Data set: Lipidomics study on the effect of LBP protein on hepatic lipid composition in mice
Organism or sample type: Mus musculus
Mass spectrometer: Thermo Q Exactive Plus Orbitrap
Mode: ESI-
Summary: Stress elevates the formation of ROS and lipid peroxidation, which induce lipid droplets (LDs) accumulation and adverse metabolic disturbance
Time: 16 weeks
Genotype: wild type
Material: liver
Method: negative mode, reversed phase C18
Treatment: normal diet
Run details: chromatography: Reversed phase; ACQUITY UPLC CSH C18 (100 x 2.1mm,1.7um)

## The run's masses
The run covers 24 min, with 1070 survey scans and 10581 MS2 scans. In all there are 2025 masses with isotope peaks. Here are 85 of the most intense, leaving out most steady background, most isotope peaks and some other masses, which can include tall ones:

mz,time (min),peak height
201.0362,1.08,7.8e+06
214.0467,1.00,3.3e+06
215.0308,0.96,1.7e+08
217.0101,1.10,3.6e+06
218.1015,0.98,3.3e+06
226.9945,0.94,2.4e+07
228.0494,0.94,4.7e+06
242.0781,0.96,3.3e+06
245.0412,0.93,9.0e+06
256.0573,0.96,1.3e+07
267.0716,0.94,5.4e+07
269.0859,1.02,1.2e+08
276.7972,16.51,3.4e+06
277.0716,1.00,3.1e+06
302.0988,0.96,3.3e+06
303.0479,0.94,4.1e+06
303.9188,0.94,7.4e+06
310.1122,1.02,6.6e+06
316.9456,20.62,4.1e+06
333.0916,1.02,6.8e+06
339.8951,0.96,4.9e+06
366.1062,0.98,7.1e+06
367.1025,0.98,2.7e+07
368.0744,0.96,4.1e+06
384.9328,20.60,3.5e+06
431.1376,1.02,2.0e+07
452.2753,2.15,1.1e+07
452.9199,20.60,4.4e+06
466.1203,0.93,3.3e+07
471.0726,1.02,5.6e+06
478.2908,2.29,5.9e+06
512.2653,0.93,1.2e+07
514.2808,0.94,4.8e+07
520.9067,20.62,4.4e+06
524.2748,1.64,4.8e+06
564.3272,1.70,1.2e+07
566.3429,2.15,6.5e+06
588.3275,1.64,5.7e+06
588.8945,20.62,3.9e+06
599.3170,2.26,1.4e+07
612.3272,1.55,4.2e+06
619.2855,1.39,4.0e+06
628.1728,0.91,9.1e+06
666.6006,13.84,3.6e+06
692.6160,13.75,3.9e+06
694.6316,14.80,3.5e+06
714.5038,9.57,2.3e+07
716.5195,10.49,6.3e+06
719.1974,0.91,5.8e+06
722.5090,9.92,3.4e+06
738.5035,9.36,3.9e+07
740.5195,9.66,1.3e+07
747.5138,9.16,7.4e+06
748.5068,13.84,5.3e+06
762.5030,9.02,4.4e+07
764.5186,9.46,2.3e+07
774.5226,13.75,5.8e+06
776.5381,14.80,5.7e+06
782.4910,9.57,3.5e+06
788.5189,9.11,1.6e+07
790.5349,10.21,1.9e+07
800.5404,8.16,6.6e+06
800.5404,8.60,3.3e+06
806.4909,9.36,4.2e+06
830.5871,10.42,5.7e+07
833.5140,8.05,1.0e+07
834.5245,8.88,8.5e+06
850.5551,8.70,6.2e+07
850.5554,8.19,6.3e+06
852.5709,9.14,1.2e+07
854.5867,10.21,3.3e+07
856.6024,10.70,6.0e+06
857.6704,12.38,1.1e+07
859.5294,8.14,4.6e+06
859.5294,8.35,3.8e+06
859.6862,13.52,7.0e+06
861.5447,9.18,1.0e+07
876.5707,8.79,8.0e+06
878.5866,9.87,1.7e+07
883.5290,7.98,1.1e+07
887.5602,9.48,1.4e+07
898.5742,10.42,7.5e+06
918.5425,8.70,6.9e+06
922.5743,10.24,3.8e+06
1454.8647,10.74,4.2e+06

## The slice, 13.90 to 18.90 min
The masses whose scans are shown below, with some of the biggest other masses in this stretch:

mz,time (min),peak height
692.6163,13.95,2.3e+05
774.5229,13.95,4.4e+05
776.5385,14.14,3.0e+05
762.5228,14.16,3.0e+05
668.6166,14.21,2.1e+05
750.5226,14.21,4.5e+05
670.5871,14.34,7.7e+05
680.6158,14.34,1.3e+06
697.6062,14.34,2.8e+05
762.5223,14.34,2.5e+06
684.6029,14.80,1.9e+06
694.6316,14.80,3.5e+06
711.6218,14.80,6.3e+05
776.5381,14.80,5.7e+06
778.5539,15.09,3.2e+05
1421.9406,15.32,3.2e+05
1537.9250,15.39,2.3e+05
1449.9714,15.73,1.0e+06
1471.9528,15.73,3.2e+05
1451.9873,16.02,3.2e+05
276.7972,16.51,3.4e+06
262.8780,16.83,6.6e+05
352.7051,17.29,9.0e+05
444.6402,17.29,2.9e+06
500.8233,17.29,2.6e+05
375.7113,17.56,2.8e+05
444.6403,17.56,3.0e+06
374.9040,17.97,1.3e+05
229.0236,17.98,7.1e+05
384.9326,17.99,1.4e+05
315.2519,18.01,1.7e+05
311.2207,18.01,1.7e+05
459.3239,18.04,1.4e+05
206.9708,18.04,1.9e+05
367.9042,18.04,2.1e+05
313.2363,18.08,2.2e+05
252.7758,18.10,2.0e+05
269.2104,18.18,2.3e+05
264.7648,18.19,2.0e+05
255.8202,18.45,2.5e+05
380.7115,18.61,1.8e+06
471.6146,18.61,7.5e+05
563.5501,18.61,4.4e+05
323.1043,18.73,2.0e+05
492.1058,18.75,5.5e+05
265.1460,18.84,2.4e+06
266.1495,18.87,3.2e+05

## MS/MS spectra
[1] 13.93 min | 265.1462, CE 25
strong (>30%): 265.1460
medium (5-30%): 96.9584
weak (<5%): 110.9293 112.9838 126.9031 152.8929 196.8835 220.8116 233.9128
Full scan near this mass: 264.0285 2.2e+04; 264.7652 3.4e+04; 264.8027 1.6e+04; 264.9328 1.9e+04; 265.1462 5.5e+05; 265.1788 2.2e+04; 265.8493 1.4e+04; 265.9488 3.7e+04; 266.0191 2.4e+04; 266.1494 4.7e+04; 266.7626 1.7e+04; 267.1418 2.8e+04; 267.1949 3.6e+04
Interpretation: Reads as inorganic or metal-containing ion.

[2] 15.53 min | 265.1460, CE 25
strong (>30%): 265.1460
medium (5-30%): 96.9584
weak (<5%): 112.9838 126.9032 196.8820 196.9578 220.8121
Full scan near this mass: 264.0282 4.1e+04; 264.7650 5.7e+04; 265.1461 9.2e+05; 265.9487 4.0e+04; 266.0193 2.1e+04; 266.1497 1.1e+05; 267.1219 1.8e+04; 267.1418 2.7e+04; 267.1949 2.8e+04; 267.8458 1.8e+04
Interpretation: Reads as inorganic or metal-containing ion.

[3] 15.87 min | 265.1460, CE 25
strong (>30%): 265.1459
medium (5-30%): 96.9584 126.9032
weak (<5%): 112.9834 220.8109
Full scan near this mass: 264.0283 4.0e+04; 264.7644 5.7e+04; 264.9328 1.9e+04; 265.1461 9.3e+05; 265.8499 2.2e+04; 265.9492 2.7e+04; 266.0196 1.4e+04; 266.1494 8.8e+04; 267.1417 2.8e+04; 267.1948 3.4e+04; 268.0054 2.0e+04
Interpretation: Reads as inorganic or metal-containing ion.

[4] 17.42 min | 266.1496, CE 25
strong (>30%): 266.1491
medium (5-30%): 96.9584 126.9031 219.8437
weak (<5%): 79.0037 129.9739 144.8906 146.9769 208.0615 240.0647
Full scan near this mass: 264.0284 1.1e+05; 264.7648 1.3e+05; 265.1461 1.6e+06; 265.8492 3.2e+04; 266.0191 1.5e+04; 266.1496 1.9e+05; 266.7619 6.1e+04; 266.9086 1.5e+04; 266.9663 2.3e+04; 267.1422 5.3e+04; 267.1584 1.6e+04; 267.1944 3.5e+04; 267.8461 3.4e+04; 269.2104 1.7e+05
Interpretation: Ion formula probably C12H25O4S-. The selected precursor is its M+1 isotope peak.

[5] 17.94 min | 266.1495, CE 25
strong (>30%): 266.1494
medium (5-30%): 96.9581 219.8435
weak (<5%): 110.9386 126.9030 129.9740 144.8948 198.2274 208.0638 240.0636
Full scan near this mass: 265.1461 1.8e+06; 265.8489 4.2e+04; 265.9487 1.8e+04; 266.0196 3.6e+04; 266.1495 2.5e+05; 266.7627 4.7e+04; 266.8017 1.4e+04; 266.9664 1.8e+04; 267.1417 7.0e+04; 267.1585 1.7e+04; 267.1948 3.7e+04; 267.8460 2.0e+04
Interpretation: Reads as inorganic or metal-containing ion.

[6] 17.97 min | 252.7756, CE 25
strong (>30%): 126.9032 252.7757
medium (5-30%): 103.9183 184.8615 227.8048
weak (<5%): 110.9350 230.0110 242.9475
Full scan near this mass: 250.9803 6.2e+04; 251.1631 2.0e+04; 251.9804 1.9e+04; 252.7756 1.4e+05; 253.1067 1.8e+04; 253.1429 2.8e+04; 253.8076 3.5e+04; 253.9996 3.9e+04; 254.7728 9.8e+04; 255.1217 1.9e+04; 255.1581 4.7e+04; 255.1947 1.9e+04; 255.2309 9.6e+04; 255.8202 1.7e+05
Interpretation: Reads as inorganic or metal-containing ion.

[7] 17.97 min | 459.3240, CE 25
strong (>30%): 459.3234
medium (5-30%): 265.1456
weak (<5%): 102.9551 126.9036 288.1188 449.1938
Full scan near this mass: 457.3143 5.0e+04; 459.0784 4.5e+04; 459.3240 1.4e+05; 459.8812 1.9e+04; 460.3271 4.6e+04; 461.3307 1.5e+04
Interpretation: Ion formula probably C32H43O2-. Another ion of the same compound would help confirm this.

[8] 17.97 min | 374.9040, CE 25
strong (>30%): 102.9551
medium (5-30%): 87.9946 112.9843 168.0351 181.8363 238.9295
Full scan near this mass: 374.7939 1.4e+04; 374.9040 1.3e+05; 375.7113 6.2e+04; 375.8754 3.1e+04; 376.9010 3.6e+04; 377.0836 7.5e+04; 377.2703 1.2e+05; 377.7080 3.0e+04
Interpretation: Reads as salt cluster ion (C5H5O10ClNa5-). This scan alone may not settle the call.

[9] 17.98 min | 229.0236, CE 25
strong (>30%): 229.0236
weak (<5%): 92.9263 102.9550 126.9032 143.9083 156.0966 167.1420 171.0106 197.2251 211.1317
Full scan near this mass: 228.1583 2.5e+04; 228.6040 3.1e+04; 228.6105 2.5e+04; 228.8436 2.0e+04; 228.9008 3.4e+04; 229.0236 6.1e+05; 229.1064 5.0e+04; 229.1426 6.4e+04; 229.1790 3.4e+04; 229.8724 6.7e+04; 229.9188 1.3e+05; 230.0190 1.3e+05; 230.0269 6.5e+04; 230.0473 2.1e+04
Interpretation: Reads as inorganic or metal-containing ion.

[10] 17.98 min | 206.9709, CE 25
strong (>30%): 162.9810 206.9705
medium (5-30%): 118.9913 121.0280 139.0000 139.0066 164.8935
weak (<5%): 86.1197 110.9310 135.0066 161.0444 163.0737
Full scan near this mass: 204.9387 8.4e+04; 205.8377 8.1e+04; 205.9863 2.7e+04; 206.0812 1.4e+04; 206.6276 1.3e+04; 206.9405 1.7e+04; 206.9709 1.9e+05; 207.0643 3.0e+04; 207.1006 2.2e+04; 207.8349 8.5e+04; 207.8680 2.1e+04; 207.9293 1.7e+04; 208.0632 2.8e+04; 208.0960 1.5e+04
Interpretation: Reads as inorganic or metal-containing ion.

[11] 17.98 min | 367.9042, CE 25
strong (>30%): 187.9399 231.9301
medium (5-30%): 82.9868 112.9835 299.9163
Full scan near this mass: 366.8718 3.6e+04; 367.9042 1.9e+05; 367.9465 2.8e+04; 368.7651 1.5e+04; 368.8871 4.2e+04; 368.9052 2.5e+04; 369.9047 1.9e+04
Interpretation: Reads as inorganic or metal-containing ion.

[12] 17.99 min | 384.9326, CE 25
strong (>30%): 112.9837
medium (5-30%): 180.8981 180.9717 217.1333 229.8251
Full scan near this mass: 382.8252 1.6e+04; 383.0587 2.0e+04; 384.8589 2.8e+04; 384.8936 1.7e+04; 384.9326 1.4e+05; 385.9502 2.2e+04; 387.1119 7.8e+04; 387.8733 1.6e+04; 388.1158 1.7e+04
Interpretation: Reads as inorganic or metal-containing ion.

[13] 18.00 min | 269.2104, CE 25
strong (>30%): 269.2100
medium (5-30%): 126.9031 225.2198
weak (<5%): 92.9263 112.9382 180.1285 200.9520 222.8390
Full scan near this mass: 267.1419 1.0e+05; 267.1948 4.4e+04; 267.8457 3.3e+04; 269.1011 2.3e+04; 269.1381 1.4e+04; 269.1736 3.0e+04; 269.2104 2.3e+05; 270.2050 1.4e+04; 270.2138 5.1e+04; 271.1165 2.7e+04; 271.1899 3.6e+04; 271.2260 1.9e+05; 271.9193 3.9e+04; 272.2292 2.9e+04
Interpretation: Ion formula probably C16H29O3-. This scan alone may not settle the call.

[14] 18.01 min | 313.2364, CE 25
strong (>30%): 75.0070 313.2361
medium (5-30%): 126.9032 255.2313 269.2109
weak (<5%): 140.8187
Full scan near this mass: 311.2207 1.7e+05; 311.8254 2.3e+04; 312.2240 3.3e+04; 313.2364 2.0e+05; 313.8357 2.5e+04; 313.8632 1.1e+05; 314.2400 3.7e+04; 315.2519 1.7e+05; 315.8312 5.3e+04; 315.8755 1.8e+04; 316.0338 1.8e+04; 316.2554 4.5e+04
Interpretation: Ion formula probably C18H33O4-. This scan alone may not settle the call.

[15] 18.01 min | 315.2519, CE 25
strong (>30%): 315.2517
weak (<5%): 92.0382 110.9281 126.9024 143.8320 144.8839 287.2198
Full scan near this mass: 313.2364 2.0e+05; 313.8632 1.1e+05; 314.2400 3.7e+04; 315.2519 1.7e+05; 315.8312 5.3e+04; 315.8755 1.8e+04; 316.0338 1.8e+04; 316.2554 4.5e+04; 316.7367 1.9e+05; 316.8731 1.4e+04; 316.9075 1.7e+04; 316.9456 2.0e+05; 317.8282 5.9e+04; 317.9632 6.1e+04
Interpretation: Ion formula probably C18H35O4-.

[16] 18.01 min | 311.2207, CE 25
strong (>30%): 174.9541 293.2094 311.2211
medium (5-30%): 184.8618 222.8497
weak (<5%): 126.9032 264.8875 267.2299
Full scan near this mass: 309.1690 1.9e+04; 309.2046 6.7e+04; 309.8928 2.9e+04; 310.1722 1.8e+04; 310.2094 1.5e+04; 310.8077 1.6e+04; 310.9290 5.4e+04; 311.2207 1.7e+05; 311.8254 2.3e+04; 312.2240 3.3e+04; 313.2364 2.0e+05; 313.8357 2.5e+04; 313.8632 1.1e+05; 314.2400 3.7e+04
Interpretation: Ion formula probably C18H31O4-.

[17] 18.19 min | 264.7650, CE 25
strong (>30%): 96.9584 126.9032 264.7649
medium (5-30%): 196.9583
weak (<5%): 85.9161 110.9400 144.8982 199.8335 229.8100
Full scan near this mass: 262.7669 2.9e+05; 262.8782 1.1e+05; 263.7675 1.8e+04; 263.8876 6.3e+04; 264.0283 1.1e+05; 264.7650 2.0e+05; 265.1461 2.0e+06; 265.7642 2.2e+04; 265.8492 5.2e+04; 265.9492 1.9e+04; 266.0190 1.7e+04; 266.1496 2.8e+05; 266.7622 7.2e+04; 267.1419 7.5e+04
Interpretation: Reads as inorganic or metal-containing ion. The spectrum may be mixed.

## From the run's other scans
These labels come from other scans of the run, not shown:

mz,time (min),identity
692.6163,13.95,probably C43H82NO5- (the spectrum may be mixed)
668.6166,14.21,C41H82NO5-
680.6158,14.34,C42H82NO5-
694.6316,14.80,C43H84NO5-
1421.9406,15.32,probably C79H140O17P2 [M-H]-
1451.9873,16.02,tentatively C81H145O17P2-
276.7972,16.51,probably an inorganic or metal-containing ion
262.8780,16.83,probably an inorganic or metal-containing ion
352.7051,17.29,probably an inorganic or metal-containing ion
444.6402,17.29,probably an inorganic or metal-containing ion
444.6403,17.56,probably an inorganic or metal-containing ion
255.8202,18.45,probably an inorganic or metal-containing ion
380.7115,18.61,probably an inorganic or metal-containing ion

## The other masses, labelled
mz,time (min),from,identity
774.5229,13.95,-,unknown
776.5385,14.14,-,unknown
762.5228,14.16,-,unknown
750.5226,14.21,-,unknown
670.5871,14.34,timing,probably [M+Cl]- of the molecule that gives 680.6158 (C41H81NO3)
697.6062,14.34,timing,probably [M+NO3]- of the molecule that gives 680.6158 (C41H81NO3)
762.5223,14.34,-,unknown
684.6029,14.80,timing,probably [M+Cl]- of the molecule that gives 694.6316 (C42H83NO3)
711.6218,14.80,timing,probably [M+NO3]- of the molecule that gives 694.6316 (C42H83NO3)
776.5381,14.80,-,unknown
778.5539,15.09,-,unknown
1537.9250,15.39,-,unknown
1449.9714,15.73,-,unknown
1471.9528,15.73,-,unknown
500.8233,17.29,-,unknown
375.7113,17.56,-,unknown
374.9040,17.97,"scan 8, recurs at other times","probably a salt cluster ion (perhaps background, or a peak's tail)"
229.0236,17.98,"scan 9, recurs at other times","probably an inorganic or metal-containing ion (perhaps background, or a peak's tail)"
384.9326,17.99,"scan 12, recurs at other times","probably an inorganic or metal-containing ion (perhaps background, or a peak's tail)"
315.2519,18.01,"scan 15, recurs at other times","tentatively C18H35O4- (perhaps background, or a peak's tail)"
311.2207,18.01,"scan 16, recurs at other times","tentatively C18H31O4- (perhaps background, or a peak's tail)"
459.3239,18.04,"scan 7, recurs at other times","tentatively C32H43O2- (perhaps background, or a peak's tail)"
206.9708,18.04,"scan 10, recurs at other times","probably an inorganic or metal-containing ion (perhaps background, or a peak's tail)"
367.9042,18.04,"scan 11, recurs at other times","probably an inorganic or metal-containing ion (perhaps background, or a peak's tail)"
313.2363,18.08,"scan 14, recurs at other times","tentatively C18H33O4- (perhaps background, or a peak's tail)"
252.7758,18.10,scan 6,probably an inorganic or metal-containing ion
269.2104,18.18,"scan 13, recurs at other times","tentatively C16H29O3- (perhaps background, or a peak's tail)"
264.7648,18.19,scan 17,probably an inorganic or metal-containing ion
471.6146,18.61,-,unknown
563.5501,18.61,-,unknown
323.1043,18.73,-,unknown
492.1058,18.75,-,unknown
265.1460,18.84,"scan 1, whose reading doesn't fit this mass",unknown
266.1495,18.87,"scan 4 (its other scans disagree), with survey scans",probably an isotope peak of 265.1460

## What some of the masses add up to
- At 14.34 min, 3 masses probably come from one molecule, C41H81NO3: 680.6158 [M+HCOO]-, 670.5871 [M+Cl]- and 697.6062 [M+NO3]-.
- At 14.80 min, 3 masses probably come from one molecule, C42H83NO3: 694.6316 [M+HCOO]-, 684.6029 [M+Cl]- and 711.6218 [M+NO3]-.